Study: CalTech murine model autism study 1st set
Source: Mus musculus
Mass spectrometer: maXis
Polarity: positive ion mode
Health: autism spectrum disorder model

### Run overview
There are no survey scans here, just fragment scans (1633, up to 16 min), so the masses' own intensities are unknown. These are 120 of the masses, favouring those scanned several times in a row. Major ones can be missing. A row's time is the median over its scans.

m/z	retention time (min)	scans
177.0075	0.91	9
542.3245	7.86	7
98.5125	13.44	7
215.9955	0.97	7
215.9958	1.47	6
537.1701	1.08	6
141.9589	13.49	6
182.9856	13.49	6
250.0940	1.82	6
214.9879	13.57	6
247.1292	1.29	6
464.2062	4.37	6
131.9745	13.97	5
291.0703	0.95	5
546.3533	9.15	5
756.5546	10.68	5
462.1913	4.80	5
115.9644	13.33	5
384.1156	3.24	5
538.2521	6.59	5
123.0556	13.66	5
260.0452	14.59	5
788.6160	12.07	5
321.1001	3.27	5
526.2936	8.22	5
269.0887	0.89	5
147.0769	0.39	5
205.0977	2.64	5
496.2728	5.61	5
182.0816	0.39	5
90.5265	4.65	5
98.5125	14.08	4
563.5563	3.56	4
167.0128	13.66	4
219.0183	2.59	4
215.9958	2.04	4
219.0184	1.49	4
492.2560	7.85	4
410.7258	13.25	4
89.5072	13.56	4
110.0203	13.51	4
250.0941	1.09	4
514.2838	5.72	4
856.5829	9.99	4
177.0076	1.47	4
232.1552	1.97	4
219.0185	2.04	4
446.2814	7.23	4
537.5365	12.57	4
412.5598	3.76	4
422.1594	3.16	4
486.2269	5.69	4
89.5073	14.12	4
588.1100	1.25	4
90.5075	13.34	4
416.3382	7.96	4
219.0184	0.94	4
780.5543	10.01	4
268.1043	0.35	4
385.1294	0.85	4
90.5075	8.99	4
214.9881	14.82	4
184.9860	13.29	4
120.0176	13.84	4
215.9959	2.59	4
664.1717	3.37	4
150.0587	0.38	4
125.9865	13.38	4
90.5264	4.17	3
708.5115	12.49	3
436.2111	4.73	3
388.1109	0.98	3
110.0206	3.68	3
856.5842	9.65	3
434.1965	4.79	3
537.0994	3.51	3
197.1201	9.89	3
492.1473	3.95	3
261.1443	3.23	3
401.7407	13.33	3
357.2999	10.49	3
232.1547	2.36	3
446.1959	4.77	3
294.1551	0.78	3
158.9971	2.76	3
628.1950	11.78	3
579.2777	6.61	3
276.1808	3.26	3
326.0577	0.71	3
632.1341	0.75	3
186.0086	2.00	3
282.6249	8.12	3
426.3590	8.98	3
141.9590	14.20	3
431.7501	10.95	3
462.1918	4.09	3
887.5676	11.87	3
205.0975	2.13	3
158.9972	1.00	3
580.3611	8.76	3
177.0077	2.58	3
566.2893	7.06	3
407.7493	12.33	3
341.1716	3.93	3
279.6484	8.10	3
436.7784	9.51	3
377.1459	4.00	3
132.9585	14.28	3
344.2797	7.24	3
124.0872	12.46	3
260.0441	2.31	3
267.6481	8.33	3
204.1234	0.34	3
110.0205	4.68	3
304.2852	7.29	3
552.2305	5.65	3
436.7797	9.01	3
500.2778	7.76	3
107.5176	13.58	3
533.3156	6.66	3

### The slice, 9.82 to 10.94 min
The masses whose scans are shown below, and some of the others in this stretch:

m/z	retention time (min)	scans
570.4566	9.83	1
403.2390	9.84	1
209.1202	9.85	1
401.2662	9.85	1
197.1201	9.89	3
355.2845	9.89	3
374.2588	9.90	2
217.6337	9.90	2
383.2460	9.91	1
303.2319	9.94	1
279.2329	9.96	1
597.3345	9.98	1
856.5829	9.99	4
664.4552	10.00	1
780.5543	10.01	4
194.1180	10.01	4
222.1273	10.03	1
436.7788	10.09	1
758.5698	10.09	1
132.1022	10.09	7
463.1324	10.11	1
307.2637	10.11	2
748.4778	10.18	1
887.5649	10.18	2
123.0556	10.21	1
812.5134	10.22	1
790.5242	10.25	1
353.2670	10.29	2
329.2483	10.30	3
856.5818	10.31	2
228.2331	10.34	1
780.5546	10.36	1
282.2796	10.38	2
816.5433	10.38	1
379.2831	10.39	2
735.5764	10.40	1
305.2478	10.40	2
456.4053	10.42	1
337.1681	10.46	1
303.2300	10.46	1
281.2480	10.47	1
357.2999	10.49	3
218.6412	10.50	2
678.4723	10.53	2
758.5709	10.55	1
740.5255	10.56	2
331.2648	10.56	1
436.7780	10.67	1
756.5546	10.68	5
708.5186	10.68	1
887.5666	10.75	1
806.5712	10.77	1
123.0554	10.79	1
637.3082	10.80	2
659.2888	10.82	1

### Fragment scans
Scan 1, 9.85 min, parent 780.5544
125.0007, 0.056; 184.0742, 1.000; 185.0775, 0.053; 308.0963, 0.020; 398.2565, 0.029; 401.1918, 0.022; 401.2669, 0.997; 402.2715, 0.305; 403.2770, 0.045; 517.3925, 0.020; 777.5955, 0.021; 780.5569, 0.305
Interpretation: [M+H]+ of PC 36:5, C44H78NO8P (rule-based lipid annotation). Sum composition; the individual chains are not resolved.

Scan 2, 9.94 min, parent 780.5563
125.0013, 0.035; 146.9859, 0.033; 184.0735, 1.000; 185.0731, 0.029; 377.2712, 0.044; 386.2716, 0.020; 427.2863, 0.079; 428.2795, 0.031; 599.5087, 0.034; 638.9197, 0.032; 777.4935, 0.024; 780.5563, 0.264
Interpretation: Ion C44H79NO8P+, likely [M+H]+ of C44H78NO8P; structure open. Estimated probability 0.97. Class: Glycerophospholipids.
Annotated peaks:
  780.5563 = precursor
  184.0735 = C5H15NO4P+

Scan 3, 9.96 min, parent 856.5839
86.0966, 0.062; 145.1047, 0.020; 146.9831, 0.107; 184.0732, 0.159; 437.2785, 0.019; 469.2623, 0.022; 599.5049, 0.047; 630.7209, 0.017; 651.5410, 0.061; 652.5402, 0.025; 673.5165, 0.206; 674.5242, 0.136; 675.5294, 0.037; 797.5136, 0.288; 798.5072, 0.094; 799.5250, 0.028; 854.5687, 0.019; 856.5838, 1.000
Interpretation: The ion is C48H84NNaO8P+. Estimated probability 0.97. Class: Glycerophospholipids.
Annotated peaks:
  856.5838 = precursor
  799.5250 = C45H77NaO8P+
  798.5072 = C44H74NNaO8P+
  599.5049 = C39H67O4+
  146.9831 = C4H4O4P+
  86.0966 = C5H12N+

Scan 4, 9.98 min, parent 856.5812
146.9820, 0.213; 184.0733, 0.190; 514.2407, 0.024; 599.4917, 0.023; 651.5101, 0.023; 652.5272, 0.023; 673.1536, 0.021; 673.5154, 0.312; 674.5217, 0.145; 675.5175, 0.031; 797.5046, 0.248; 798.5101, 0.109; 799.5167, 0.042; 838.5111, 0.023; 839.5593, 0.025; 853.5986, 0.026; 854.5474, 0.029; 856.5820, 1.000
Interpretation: Tentatively the lipid PC 40:6 (C48H84NO8P, [M+Na]+). Estimated probability 0.53.
Annotated peaks:
  856.5820 = precursor
  839.5593 = C48H81NaO8P+
  799.5167 = C45H77NaO8P+
  797.5046 = C45H75NaO8P+
  146.9820 = C2H5NaO4P+

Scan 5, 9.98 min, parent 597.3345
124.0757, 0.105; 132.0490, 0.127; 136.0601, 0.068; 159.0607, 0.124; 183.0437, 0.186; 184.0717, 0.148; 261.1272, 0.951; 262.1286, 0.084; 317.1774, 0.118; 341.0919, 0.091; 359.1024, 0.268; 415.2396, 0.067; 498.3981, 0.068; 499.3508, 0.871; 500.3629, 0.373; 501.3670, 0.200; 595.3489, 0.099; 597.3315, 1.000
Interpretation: Likely hexadecanoyl-4'-phosphopantetheine, CCCCCCCCCCCCCCCC(=O)SCCNC(=O)CCNC(=O)C(O)C(C)(C)COP(=O)(O)O or a close isomer (C27H53N2O8PS, [M+H]+). Estimated probability 0.73.
Annotated peaks:
  597.3315 = precursor
  359.1024 = C11H24N2O7PS+
  341.0919 = C11H22N2O6PS+
  184.0717 = C5H15NO4P+
  136.0601 = C4H10NO4+
  124.0757 = C7H10NO+

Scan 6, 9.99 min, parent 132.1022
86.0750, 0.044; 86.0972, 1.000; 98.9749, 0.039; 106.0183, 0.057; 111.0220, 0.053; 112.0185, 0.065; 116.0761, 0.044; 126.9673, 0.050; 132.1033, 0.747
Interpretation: Precursor loses CH2O2 to 86.0972. By mass alone: 86.0972 C5H12N+. Often a marker: 86.0972 (leucine or isoleucine immonium); isomers are possible. Candidate ion formulas, none certain: C6H14NO2+, score 0.62. The first would be C6H13NO2 as [M+H]+. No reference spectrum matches.

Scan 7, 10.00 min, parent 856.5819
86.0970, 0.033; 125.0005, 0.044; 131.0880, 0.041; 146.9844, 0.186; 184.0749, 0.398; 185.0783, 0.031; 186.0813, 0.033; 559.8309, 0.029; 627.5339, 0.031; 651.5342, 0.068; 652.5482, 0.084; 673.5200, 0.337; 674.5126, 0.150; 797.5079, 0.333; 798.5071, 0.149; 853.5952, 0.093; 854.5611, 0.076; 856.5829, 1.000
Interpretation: The ion is C48H84NNaO8P+. Estimated probability 0.97. Class: Glycerophospholipids.
Annotated peaks:
  856.5829 = precursor
  798.5071 = C44H74NNaO8P+
  797.5079 = C45H75NaO8P+
  673.5200 = C45H69O4+
  184.0749 = C12H10NO+
  146.9844 = C4H4O4P+
  86.0970 = C5H12N+

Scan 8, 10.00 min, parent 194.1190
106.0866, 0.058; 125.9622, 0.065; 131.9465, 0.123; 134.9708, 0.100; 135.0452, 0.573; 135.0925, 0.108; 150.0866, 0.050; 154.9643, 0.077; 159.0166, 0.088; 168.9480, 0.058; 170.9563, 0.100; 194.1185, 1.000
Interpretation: Precursor loses C3H9N to 135.0452. No confident formula. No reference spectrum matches.

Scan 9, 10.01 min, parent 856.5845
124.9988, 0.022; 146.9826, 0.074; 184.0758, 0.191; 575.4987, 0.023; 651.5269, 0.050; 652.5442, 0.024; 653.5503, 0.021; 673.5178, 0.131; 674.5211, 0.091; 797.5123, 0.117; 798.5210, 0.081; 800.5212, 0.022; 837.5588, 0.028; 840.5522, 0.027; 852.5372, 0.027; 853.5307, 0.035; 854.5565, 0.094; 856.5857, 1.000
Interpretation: Tentatively the lipid PC 42:9 (C50H82NO8P, [M+H]+). Estimated probability 0.66.
Annotated peaks:
  856.5857 = precursor
  840.5522 = C49H79NO8P+
  837.5588 = C50H80NO7P+•
  800.5212 = C46H75NO8P+
  798.5210 = C47H75O8P+•
  797.5123 = C47H74O8P+
  575.4987 = C37H67O4+
  184.0758 = C12H10NO+
  146.9826 = C4H4O4P+
  124.9988 = C2H6O4P+

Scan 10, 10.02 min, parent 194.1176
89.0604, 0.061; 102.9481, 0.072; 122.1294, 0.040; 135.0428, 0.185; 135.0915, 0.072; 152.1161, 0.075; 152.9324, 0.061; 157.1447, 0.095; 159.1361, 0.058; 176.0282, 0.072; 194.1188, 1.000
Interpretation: Precursor loses C3H9N to 135.0428. By mass alone: 89.0604 C4H9O2+. Often a marker: 89.0604 (polyethylene glycol unit); isomers are possible. No confident formula. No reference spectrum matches.

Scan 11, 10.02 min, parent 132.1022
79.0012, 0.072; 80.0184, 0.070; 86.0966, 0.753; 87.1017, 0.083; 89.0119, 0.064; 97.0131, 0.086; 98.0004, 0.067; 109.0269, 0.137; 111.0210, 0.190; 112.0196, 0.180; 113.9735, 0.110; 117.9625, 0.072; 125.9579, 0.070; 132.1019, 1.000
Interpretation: Ion C6H14NO2+, likely [M+H]+ of C6H13NO2; structure open.

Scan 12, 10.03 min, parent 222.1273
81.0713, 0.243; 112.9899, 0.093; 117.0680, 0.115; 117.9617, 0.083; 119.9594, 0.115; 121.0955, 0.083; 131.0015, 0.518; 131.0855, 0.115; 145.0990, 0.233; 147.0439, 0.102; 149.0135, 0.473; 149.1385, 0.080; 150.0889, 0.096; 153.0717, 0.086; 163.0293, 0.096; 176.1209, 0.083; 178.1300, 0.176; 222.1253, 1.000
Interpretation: Precursor loses CH2O2 to 176.1209. By mass alone: 121.0955 C4H13N2O2+. No confident formula. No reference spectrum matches.

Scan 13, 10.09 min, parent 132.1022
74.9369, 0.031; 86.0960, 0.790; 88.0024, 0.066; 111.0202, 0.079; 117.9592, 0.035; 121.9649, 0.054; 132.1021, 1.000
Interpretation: Tentatively Leucine, CC(C)CC(N)C(=O)O or a related isomer (C6H13NO2, [M+H]+). Estimated probability 0.67. Class: Carboxylic acids and derivatives. A better scan would help confirm this.
Annotated peaks:
  132.1021 = precursor
  86.0960 = C5H12N+

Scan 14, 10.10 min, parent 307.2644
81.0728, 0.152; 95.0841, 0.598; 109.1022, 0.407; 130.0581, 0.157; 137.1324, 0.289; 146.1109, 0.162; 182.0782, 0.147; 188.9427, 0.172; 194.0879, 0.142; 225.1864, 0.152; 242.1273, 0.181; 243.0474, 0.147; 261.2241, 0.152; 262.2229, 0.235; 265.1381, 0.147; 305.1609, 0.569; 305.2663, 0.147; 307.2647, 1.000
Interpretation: By mass alone: 137.1324 C10H17+. No confident formula. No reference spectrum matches.

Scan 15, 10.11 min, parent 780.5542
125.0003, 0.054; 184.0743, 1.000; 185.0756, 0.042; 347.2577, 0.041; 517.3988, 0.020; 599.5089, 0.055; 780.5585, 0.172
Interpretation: The ion is C42H80NNaO8P+. Estimated probability 0.90. Class: Glycerophospholipids. Another ion of the same compound would help confirm this.
Annotated peaks:
  599.5089 = C34H73NaO4P+
  347.2577 = C22H35O3+

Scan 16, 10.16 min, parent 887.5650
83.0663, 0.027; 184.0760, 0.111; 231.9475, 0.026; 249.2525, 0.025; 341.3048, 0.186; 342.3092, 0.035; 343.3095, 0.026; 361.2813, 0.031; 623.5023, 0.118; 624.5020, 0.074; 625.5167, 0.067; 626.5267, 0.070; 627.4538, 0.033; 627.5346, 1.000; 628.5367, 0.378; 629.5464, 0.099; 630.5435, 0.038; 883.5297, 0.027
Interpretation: Ion C47H84O13P+, likely [M+H]+ of C47H83O13P; structure open. Estimated probability 0.94. Class: Glycerophospholipids.
Annotated peaks:
  629.5464 = C41H73O4+
  627.5346 = C41H71O4+
  341.3048 = C21H41O3+

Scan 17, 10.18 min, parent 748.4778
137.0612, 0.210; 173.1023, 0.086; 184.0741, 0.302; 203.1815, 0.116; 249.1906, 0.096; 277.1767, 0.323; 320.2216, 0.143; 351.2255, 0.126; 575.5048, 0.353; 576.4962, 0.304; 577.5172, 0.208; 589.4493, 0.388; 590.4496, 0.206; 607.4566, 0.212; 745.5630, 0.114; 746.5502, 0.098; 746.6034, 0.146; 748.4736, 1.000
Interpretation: Precursor loses C2H8NO4P to 607.4566. No confident formula. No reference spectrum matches.

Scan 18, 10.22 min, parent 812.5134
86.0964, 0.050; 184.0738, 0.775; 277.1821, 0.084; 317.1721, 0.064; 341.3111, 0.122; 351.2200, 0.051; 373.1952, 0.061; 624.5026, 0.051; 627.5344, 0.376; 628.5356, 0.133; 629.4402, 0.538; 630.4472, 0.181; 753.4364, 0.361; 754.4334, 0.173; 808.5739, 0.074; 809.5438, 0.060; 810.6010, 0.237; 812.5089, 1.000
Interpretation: Precursor loses C3H9N to 753.4364. By mass alone: 86.0964 C5H12N+. No confident formula. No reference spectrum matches.

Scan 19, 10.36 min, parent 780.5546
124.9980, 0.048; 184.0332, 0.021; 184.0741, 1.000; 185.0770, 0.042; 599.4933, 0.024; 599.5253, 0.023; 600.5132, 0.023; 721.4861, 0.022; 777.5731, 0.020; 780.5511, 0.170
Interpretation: Lipid: PC 36:5 (C44H78NO8P, [M+H]+). Sum composition; the individual chains are not resolved.

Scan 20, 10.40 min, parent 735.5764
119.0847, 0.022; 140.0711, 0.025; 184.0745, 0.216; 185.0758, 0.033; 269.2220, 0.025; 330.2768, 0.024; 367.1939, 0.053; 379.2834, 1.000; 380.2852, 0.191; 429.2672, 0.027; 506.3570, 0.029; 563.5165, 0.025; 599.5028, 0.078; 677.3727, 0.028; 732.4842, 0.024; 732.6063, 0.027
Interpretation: Tentative composition C42H80NaO8+. Estimated probability 0.84.
Annotated peaks:
  379.2834 = C23H39O4+

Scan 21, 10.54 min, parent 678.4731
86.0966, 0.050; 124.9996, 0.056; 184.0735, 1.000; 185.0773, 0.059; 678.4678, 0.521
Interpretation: The ion is C35H69NO9P+. Estimated probability 0.98. Class: Glycerophospholipids.
Annotated peaks:
  678.4678 = precursor
  184.0735 = C5H15NO4P+
  124.9996 = C2H6O4P+
  86.0966 = C5H12N+

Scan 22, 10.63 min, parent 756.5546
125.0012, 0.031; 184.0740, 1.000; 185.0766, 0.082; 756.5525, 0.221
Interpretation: [M+H]+ of PC 34:3, C42H78NO8P (rule-based lipid annotation).

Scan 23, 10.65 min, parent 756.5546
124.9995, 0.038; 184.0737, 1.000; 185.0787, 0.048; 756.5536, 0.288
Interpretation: Lipid: PC 34:3 (C42H78NO8P, [M+H]+).

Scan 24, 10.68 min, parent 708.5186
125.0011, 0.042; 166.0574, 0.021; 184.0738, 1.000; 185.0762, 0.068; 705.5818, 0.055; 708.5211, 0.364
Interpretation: Tentative composition C37H75NO9P+. Estimated probability 0.77.
Chance of each structure for C37H75NO9P [M]+:
  CCCCCCCCCCCCCCCC(=O)OCC(COP(=O)(O)OCC[N+](C)(C)C)OC(=O)CCCCCCCCCCCOC, p=0.09
  something else, p=0.91

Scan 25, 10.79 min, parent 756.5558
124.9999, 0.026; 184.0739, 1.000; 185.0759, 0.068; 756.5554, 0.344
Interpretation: Ion C42H79NO8P+, likely [M+H]+ of C42H78NO8P; structure open. Estimated probability 0.98.

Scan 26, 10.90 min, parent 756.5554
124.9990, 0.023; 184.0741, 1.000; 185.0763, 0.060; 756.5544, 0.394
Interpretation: Ion C42H79NO8P+, likely [M+H]+ of C42H78NO8P; structure open. Estimated probability 0.98.

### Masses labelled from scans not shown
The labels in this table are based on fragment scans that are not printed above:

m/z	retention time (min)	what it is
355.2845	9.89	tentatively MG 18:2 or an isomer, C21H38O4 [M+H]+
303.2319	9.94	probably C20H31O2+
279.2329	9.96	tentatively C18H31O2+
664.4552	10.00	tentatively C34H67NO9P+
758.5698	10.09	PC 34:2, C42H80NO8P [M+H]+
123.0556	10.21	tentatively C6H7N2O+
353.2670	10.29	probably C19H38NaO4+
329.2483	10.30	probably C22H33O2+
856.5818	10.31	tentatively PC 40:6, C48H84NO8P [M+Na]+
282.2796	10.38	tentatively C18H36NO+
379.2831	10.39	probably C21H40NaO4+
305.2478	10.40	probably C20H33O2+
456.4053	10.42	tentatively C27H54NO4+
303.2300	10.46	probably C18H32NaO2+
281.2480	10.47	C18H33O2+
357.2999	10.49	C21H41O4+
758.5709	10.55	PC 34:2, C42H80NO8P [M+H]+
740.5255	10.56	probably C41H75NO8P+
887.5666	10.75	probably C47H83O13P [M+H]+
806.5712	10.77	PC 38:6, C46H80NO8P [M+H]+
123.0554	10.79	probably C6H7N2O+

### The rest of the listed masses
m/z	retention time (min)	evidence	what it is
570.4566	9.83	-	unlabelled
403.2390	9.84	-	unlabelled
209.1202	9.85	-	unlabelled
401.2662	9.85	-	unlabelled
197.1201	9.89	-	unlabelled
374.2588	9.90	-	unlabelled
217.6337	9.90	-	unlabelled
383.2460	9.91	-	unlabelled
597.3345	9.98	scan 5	likely hexadecanoyl-4'-phosphopantetheine or an isomer, C27H53N2O8PS [M+H]+
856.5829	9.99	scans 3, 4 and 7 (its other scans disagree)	tentatively PC 40:6, C48H84NO8P [M+Na]+
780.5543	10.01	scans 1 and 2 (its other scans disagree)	PC 36:5, C44H78NO8P [M+H]+
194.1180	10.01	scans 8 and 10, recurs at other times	unlabelled (perhaps background, or a peak's tail)
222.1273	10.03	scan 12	unlabelled
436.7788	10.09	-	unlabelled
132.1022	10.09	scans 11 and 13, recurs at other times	tentatively Leucine or an isomer, C6H13NO2 [M+H]+ (perhaps background, or a peak's tail)
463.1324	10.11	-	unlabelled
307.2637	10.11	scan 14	unlabelled
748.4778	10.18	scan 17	unlabelled
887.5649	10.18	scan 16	probably C47H83O13P [M+H]+
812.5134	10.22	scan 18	unlabelled
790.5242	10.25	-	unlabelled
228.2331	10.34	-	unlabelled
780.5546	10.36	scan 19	PC 36:5, C44H78NO8P [M+H]+
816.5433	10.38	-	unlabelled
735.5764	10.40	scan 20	tentatively C42H80NaO8+
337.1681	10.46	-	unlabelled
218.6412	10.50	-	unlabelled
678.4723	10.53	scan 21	C35H69NO9P+
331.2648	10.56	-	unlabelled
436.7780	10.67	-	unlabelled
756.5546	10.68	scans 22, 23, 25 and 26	PC 34:3, C42H78NO8P [M+H]+
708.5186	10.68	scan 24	tentatively C37H75NO9P+
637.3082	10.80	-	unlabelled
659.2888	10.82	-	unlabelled